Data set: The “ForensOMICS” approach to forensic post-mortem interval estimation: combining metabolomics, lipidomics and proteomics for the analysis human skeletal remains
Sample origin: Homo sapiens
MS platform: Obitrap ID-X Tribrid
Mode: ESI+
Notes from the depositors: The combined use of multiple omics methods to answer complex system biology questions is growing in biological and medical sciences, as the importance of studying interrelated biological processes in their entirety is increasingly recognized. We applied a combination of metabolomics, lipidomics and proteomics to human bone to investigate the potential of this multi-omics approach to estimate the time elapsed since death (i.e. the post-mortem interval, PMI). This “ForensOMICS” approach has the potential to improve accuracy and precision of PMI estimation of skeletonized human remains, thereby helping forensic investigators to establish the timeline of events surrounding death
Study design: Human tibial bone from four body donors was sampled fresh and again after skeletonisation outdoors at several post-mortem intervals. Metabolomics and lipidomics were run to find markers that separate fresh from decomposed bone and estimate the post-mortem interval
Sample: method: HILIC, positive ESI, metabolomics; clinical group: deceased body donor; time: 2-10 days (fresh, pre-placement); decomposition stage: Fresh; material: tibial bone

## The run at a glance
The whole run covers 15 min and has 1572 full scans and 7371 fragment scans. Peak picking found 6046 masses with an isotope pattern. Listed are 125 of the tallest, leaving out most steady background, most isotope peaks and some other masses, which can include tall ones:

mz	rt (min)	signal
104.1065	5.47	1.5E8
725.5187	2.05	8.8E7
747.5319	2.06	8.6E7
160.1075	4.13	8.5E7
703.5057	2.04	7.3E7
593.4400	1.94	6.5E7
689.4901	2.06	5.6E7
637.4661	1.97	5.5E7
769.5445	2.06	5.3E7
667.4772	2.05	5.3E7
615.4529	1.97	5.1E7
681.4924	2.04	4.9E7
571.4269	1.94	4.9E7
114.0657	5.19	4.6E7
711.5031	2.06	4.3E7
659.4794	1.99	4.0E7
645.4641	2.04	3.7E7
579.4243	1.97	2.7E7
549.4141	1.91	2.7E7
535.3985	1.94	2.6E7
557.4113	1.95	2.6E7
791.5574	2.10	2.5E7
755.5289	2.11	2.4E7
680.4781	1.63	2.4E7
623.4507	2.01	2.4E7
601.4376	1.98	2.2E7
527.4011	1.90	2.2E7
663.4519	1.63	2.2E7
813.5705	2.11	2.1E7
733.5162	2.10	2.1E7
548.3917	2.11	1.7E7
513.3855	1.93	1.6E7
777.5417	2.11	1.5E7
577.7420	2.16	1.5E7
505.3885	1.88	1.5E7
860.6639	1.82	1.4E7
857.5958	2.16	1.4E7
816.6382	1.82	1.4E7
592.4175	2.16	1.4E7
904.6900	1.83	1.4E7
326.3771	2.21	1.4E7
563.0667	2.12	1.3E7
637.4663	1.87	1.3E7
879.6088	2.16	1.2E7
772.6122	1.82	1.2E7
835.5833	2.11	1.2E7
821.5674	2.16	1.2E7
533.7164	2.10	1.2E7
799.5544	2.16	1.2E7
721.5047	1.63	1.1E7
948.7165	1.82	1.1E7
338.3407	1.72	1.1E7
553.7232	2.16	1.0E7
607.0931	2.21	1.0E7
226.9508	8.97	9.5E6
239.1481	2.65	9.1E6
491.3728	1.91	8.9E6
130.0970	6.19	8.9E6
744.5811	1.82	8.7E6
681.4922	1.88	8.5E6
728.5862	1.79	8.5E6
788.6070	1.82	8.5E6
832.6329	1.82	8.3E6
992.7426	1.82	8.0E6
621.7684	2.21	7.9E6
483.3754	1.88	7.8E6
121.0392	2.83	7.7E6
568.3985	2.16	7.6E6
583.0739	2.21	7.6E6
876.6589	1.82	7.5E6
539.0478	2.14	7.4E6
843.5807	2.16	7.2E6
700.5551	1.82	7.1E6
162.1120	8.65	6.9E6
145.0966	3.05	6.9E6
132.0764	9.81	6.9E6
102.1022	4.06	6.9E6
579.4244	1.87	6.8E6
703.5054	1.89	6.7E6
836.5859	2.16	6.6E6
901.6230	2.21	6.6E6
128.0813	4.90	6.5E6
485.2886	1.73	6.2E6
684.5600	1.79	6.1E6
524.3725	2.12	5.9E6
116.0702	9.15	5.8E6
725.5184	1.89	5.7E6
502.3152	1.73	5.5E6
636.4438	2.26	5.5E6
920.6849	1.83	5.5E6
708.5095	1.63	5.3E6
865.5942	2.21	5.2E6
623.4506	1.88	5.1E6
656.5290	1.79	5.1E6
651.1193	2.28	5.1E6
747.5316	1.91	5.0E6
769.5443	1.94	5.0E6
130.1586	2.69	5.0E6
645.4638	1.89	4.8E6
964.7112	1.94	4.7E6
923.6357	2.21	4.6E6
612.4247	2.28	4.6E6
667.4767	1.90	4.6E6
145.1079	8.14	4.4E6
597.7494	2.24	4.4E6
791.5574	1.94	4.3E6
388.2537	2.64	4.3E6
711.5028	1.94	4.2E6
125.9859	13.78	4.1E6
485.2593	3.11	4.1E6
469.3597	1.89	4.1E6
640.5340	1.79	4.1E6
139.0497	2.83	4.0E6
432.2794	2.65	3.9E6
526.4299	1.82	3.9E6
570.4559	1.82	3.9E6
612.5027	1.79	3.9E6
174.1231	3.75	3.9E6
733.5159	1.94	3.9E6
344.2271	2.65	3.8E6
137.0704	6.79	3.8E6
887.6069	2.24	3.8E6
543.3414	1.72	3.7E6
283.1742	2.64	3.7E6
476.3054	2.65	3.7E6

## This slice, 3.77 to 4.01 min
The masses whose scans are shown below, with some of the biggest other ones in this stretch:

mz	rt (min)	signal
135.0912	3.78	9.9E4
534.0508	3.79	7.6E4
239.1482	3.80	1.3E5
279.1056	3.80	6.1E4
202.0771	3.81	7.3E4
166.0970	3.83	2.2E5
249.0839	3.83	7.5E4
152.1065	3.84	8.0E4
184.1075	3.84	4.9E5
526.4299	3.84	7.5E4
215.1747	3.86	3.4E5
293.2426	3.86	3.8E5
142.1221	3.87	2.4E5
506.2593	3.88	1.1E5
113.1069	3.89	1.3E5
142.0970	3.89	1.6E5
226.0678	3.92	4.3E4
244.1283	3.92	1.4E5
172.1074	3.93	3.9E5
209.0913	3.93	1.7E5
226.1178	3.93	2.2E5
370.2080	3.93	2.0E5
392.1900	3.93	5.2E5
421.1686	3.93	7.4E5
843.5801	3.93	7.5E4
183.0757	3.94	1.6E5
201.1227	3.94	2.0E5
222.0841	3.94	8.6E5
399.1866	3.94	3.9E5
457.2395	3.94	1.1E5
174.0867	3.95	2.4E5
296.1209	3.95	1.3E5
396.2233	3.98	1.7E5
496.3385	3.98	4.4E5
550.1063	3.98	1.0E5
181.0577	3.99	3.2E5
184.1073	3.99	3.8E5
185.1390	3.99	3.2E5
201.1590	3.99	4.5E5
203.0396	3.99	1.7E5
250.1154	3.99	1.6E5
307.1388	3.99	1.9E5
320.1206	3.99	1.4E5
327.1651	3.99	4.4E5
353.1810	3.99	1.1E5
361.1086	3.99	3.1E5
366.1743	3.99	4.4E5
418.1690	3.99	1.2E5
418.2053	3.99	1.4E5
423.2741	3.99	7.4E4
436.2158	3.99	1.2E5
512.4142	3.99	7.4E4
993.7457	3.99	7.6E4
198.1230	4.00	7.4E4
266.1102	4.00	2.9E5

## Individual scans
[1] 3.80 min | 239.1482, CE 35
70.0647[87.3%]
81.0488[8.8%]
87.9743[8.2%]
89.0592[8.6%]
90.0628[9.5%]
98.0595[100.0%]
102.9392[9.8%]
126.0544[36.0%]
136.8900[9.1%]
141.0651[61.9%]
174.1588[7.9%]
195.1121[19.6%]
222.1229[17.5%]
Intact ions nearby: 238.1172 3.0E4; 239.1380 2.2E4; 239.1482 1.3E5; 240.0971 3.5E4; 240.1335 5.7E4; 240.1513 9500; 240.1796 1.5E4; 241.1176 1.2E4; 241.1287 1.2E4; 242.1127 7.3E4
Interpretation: Unassigned.

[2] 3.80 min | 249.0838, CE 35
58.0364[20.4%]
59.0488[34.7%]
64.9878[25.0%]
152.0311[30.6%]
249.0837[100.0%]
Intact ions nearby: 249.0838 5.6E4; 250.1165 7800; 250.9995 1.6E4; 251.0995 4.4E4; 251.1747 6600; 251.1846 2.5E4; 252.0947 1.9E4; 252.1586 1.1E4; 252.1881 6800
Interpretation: Best ion formula, uncertain: C10H14N2NaO4+.
Candidates for C10H14N2O4 [M+Na]+, with the chance of each:
- PyroGlu-Pro, O=C1CCC(C(=O)N2CCCC2C(=O)O)N1: 40%
- other: 60%
Assigned peaks:
- 59.0488 = C3H7O+
- 152.0311 = C5H7NNaO3+ (C5H7NO lost)
- 249.0837 = C10H14N2NaO4+ (precursor)

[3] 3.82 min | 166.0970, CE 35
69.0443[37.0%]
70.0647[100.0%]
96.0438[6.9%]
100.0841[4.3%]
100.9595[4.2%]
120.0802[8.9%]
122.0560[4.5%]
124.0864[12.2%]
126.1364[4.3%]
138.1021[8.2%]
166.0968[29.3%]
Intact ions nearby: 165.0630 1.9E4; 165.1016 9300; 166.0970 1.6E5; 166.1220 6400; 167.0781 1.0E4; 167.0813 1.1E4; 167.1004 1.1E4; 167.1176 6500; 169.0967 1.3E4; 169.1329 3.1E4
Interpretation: The ion is C8H12N3O+.
Assigned peaks:
- 69.0443 = C3H5N2+ (C5H7NO lost)
- 70.0647 = C4H8N+ (C4H4N2O lost)
- 96.0438 = C5H6NO+ (C3H6N2 lost)
- 124.0864 = C6H10N3+ (C2H2O lost)
- 138.1021 = C7H12N3+ (CO lost)
- 166.0968 = C8H12N3O+ (precursor)

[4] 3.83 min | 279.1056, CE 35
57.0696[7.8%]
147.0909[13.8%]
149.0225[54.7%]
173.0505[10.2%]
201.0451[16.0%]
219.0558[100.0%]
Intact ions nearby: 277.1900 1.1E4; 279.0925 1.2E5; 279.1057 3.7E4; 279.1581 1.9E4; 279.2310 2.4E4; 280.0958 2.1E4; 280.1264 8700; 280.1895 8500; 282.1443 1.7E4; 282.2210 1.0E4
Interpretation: No confident match or formula. The spectrum may be mixed.

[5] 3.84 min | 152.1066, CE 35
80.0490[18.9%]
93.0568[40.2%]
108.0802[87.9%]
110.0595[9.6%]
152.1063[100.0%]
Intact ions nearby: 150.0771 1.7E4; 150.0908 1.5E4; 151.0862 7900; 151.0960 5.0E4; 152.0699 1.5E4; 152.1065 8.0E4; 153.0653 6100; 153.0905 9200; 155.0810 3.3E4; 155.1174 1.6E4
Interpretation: Likely formula C9H13NO ([M+H]+, ion C9H14NO+).
Assigned peaks:
- 80.0490 = C5H6N+ (C4H8O lost)
- 93.0568 = C6H7N+•
- 108.0802 = C7H10N+ (C2H4O lost)
- 110.0595 = C6H8NO+ (C3H6 lost)
- 152.1063 = C9H14NO+ (precursor)

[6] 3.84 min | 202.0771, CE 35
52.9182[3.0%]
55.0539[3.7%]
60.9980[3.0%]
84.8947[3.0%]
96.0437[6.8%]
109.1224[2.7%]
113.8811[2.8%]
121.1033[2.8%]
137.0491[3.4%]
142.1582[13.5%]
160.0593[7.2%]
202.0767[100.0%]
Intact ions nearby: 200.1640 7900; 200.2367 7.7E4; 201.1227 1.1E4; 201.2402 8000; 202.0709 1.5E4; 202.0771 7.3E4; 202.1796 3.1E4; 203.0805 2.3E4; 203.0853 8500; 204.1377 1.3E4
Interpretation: No annotation.

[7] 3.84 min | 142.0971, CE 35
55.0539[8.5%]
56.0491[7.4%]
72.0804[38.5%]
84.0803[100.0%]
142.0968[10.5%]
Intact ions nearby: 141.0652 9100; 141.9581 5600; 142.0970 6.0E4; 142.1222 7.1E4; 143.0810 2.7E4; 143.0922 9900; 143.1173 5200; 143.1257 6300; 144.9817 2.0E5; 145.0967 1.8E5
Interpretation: Likely formula C6H11N3O ([M+H]+, ion C6H12N3O+). The spectrum may be mixed.
Candidates for C6H11N3O [M+H]+, with the chance of each:
- 2-amino-4-propan-2-yl-1,4-dihydroimidazol-5-one, CC(C)C1N=C(N)NC1=O: 4%
- 2-amino-4-propyl-1,4-dihydroimidazol-5-one, CCCC1N=C(N)NC1=O: 3%
- 4-amino-5-ethyl-5-methyl-1H-imidazol-2-one, CCC1(C)NC(=O)N=C1N: 3%
- 2-amino-4-ethyl-4-methyl-1H-imidazol-5-one, CCC1(C)N=C(N)NC1=O: 3%
- other: 87%
Assigned peaks:
- 55.0539 = C4H7+ (C2H5N3O lost)
- 56.0491 = C3H6N+ (C3H6N2O lost)
- 72.0804 = C4H10N+ (C2H2N2O lost)
- 84.0803 = C5H10N+ (CH2N2O lost)
- 142.0968 = C6H12N3O+ (precursor)

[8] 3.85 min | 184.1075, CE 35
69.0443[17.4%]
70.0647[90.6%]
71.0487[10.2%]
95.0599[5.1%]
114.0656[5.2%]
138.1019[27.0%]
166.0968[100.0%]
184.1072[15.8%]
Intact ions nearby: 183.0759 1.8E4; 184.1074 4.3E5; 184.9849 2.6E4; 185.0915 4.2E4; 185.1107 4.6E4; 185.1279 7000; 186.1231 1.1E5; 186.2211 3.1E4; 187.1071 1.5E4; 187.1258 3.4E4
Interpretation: The ion is C8H14N3O2+.
Assigned peaks:
- 69.0443 = C3H5N2+
- 70.0647 = C4H8N+
- 71.0487 = C4H7O+
- 95.0599 = C5H7N2+ (C3H7NO2 lost)
- 114.0656 = C4H8N3O+ (C4H6O lost)
- 138.1019 = C7H12N3+ (CH2O2 lost)
- 166.0968 = C8H12N3O+ (H2O lost)
- 184.1072 = C8H14N3O2+ (precursor)

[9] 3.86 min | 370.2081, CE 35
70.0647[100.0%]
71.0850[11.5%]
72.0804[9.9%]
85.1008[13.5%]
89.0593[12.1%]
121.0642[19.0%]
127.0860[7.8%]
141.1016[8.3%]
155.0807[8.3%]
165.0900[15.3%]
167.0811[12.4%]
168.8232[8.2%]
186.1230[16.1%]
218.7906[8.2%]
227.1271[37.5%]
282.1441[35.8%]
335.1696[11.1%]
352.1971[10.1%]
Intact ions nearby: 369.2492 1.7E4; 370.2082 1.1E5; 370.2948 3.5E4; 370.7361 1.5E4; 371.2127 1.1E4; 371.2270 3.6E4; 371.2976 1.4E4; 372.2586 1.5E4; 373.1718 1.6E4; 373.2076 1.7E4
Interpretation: Precursor loses H2O to 352.1971, H2O + NH3 to 335.1696.

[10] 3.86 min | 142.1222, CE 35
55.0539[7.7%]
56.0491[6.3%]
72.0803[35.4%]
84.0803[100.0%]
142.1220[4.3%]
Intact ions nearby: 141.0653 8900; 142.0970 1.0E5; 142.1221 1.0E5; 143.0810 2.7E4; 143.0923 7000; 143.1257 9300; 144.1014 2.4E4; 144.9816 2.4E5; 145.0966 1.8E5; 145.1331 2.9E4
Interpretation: The ion is C8H16NO+. May be an in-source fragment.
Assigned peaks:
- 55.0539 = C4H7+ (C4H9NO lost)
- 56.0491 = C3H6N+ (C5H10O lost)
- 72.0803 = C4H10N+ (C4H6O lost)
- 84.0803 = C5H10N+ (C3H6O lost)
- 142.1220 = C8H16NO+ (precursor)

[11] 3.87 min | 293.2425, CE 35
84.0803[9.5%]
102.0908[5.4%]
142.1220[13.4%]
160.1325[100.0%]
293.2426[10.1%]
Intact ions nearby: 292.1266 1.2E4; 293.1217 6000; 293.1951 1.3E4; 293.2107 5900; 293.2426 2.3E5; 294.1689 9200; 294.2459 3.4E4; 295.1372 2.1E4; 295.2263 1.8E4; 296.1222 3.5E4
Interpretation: [M+H]+ of Edetol (C14H32N2O4); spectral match. CC(O)CN(CCN(CC(C)O)CC(C)O)CC(C)O.
Assigned peaks:
- 84.0803 = C5H10N+
- 102.0908 = C5H12NO+
- 142.1220 = C8H16NO+
- 160.1325 = C8H18NO2+
- 293.2426 = C14H33N2O4+ (precursor)

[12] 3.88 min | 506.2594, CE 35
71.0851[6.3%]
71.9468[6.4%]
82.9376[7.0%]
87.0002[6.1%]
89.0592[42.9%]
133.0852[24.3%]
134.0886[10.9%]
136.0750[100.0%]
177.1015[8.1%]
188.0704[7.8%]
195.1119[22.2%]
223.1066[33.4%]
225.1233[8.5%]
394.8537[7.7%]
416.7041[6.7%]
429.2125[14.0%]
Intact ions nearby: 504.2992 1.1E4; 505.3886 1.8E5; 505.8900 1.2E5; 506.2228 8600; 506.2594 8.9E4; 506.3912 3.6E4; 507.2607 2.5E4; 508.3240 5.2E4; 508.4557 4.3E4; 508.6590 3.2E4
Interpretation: Best ion formula, uncertain: C24H36N5O7+. The spectrum may be mixed.
Assigned peaks:
- 71.0851 = C5H11+
- 136.0750 = C8H10NO+
- 177.1015 = C10H13N2O+
- 188.0704 = C11H10NO2+
- 195.1119 = C10H15N2O2+
- 223.1066 = C11H15N2O3+

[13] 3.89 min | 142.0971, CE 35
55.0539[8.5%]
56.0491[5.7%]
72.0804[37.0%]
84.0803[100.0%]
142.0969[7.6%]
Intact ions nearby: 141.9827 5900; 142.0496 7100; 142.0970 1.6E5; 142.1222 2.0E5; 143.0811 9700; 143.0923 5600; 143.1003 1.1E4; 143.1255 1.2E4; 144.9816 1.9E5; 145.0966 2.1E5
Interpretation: Likely formula C6H11N3O ([M+H]+, ion C6H12N3O+). The spectrum may be mixed.
Candidates for C6H11N3O [M+H]+, with the chance of each:
- 2-amino-4-propan-2-yl-1,4-dihydroimidazol-5-one, CC(C)C1N=C(N)NC1=O: 4%
- 2-amino-4-propyl-1,4-dihydroimidazol-5-one, CCCC1N=C(N)NC1=O: 3%
- 4-amino-5-ethyl-5-methyl-1H-imidazol-2-one, CCC1(C)NC(=O)N=C1N: 3%
- 2-amino-4-ethyl-4-methyl-1H-imidazol-5-one, CCC1(C)N=C(N)NC1=O: 3%
- other: 87%
Assigned peaks:
- 55.0539 = C4H7+ (C2H5N3O lost)
- 56.0491 = C3H6N+ (C3H6N2O lost)
- 72.0804 = C4H10N+ (C2H2N2O lost)
- 84.0803 = C5H10N+ (CH2N2O lost)
- 142.0969 = C6H12N3O+ (precursor)

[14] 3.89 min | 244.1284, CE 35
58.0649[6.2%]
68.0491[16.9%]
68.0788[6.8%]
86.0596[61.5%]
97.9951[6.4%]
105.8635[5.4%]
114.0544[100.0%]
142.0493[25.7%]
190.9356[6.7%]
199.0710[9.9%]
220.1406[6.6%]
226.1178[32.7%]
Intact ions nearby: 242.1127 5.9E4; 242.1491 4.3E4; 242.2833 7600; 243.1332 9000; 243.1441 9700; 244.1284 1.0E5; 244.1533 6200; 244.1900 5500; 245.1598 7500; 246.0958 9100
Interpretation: The ion is C10H18N3O4+.
Assigned peaks:
- 58.0649 = C3H8N+
- 68.0491 = C4H6N+
- 86.0596 = C4H8NO+
- 114.0544 = C5H8NO2+
- 142.0493 = C6H8NO3+
- 199.0710 = C8H11N2O4+ (C2H7N lost)
- 226.1178 = C10H16N3O3+ (H2O lost)

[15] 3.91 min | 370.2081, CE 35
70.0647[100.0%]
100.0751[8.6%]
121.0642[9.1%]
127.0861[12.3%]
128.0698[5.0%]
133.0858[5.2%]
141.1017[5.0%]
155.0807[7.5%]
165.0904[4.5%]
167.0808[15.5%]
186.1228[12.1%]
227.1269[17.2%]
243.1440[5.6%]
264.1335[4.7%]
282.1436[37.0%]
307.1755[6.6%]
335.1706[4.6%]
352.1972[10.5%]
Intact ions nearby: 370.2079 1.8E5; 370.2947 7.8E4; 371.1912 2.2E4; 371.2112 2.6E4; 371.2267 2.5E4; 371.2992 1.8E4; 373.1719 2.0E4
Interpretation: Precursor loses H2O to 352.1972.

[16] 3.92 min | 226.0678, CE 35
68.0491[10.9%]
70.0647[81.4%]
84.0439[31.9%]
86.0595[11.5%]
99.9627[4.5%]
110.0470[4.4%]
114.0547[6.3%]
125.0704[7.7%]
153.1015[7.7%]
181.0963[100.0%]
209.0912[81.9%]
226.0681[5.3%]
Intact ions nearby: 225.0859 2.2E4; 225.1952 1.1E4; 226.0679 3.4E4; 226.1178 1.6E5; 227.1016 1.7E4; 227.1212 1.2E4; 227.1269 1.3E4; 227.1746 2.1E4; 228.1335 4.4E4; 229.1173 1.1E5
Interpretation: Unknown. The spectrum may be mixed.

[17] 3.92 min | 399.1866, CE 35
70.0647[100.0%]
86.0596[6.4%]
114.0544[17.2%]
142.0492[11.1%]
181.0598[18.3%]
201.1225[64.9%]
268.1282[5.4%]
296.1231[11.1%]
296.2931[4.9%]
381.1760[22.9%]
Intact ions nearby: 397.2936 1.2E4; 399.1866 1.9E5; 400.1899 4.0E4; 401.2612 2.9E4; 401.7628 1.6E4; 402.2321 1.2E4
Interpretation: Likely formula C17H26N4O7 ([M+H]+, ion C17H27N4O7+). Class: Polypeptides. This scan alone may not settle the call.
Assigned peaks:
- 70.0647 = C4H8N+
- 86.0596 = C4H8NO+
- 114.0544 = C5H8NO2+
- 142.0492 = C6H8NO3+
- 181.0598 = C8H9N2O3+
- 201.1225 = C9H17N2O3+
- 268.1282 = C12H18N3O4+
- 296.1231 = C13H18N3O5+
- 381.1760 = C17H25N4O6+ (H2O lost)

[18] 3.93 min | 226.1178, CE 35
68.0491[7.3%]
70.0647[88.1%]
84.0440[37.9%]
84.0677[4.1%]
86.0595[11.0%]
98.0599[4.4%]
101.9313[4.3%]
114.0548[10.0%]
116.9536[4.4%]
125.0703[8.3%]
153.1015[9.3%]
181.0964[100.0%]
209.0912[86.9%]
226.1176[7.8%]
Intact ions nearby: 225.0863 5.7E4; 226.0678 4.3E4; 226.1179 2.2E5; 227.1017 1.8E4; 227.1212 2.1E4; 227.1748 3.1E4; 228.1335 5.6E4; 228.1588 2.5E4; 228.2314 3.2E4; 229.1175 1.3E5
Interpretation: The ion is C10H16N3O3+.
Assigned peaks:
- 68.0491 = C4H6N+
- 70.0647 = C4H8N+
- 84.0440 = C4H6NO+
- 86.0595 = C4H8NO+
- 98.0599 = C5H8NO+
- 114.0548 = C5H8NO2+
- 125.0703 = C6H9N2O+
- 153.1015 = C8H13N2O+ (C2H3NO2 lost)
- 181.0964 = C9H13N2O2+ (CH3NO lost)
- 209.0912 = C10H13N2O3+ (NH3 lost)
- 226.1176 = C10H16N3O3+ (precursor)

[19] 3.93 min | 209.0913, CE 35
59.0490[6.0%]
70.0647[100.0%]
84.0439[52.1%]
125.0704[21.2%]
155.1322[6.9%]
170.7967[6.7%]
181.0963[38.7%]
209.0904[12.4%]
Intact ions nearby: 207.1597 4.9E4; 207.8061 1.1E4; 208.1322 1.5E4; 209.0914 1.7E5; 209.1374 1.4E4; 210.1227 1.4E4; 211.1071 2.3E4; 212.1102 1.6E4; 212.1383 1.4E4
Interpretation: Comes out with scan 18, whose fragments include this mass, so it may be a piece broken off in the ion source. Without that clue: The ion is C10H13N2O3+.
Assigned peaks:
- 59.0490 = C3H7O+
- 70.0647 = C4H8N+
- 84.0439 = C4H6NO+
- 125.0704 = C6H9N2O+ (C4H4O2 lost)
- 181.0963 = C9H13N2O2+ (CO lost)
- 209.0904 = C10H13N2O3+ (precursor)

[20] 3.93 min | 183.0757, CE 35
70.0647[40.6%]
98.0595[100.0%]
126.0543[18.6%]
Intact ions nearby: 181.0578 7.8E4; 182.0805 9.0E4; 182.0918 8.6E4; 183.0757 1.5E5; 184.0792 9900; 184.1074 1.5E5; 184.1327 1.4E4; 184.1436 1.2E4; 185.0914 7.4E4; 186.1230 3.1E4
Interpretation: The ion is C8H11N2O3+.
Assigned peaks:
- 70.0647 = C4H8N+
- 98.0595 = C5H8NO+ (C3H3NO2 lost)
- 126.0543 = C6H8NO2+ (C2H3NO lost)

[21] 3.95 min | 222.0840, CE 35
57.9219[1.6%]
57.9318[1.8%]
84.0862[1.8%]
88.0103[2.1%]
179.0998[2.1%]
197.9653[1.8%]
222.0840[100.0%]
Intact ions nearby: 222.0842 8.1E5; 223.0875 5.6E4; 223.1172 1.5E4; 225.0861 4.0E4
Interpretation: The ion is C8H13N3NaO3+. Another ion of the same compound would help confirm this.

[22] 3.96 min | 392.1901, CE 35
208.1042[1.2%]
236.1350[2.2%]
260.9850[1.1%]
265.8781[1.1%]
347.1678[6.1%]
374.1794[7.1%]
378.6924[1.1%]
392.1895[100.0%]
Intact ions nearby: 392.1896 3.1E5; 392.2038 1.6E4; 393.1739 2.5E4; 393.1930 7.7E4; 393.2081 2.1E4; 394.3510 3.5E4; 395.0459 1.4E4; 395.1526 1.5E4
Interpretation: Precursor loses H2O to 374.1794, CH3NO to 347.1678.

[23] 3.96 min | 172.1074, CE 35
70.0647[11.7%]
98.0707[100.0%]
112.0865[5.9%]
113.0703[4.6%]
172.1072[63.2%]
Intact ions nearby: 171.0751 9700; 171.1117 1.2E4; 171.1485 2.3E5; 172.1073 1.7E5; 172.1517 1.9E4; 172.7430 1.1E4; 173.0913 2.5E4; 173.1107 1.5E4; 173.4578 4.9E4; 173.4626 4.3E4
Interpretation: The ion is C7H14N3O2+.
Assigned peaks:
- 70.0647 = C4H8N+
- 98.0707 = C4H8N3+ (C3H6O2 lost)
- 112.0865 = C5H10N3+ (C2H4O2 lost)
- 113.0703 = C5H9N2O+ (C2H5NO lost)
- 172.1072 = C7H14N3O2+ (precursor)

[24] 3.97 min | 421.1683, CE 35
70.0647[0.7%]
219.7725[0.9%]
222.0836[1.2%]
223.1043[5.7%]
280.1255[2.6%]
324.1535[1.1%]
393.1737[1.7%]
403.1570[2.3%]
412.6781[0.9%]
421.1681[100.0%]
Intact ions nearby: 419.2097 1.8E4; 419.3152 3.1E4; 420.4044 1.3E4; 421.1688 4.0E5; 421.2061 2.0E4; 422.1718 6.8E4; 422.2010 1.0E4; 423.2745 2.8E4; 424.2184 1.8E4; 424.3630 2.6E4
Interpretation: Comes out with scan 17, and the two masses fit one molecule, C17H26N4O7, as [M+H]+ there and [M+Na]+ here. The ion is then C17H26N4NaO7+.
Assigned peaks:
- 70.0647 = C4H8N+
- 222.0836 = C8H13N3NaO3+
- 223.1043 = C9H16N2NaO3+
- 280.1255 = C11H19N3NaO4+
- 324.1535 = C15H22N3O5+ (C2H4NNaO2 lost)
- 393.1737 = C16H26N4NaO6+ (CO lost)
- 403.1570 = C17H24N4NaO6+ (H2O lost)
- 421.1681 = C17H26N4NaO7+ (precursor)

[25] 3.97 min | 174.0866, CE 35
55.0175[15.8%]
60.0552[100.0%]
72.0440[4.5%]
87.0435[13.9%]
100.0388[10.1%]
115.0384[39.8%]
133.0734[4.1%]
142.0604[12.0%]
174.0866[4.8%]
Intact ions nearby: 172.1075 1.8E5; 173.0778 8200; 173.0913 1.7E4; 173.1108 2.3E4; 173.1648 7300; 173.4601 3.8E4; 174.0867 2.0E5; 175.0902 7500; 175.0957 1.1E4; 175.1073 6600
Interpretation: Likely formula C6H11N3O3 ([M+H]+, ion C6H12N3O3+).
Assigned peaks:
- 55.0175 = C3H3O+
- 72.0440 = C3H6NO+
- 87.0435 = C4H7O2+ (C2H5N3O lost)
- 100.0388 = C4H6NO2+ (C2H6N2O lost)
- 115.0384 = C5H7O3+ (CH5N3 lost)
- 142.0604 = C5H8N3O2+ (CH4O lost)
- 174.0866 = C6H12N3O3+ (precursor)

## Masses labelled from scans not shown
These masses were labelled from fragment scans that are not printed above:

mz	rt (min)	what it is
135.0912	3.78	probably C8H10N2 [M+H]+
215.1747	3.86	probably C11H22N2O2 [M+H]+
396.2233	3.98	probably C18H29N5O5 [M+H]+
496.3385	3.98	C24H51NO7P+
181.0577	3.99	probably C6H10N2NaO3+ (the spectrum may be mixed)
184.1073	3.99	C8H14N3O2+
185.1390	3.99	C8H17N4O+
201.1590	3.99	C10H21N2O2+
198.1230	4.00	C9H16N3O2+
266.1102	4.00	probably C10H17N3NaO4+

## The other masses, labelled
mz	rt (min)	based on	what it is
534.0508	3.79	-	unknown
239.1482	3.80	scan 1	unknown
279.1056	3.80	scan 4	unknown
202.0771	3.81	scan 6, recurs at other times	unknown (perhaps background, or a peak's tail)
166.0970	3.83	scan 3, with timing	C8H12N3O+, probably an in-source fragment of the molecule that gives 184.1075 (C8H14N3O2+)
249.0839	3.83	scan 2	tentatively C10H14N2NaO4+
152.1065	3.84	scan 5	probably C9H13NO [M+H]+
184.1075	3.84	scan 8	C8H14N3O2+
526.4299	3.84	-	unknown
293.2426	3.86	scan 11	putatively Edetol, C14H32N2O4 [M+H]+, usually a lab contaminant
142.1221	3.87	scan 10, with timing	C8H16NO+, probably an in-source fragment of the molecule that gives 293.2426 (putatively Edetol), usually a lab contaminant
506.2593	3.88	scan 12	tentatively C24H36N5O7+ (the spectrum may be mixed)
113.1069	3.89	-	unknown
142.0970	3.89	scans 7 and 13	probably C6H11N3O [M+H]+ (the spectrum may be mixed)
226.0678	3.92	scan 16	unknown
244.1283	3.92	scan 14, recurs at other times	C10H18N3O4+ (perhaps background, or a peak's tail)
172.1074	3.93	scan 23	C7H14N3O2+
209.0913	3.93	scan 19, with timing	C10H13N2O3+, probably an in-source fragment of the molecule that gives 226.1178 (C10H16N3O3+)
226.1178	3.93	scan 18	C10H16N3O3+
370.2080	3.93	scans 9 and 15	unknown
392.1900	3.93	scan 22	unknown
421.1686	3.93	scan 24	probably C17H26N4O7 [M+Na]+
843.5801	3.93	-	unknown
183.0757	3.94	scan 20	C8H11N2O3+
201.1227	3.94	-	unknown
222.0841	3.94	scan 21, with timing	C8H13N3NaO3+, probably an in-source fragment of the molecule that gives 421.1686 (C17H26N4O7)
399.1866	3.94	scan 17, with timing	probably [M+H]+ of the molecule that gives 421.1686 (C17H26N4O7)
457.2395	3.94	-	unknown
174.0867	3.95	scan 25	probably C6H11N3O3 [M+H]+
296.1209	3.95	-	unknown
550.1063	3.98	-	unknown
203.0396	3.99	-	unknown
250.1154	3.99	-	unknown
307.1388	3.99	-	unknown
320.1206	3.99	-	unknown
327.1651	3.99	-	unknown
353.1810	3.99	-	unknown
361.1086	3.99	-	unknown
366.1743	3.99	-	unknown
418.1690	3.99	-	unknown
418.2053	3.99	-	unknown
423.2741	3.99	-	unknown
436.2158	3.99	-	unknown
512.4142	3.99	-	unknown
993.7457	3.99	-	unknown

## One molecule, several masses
- At 3.86 min, 2 masses probably come from one molecule, putatively Edetol (C14H32N2O4), usually a lab contaminant: 293.2426 [M+H]+ and 142.1221 fragment.
- At 3.93 min, 3 masses probably come from one molecule, C17H26N4O7: 421.1686 [M+Na]+, 399.1866 [M+H]+ and 222.0841 fragment.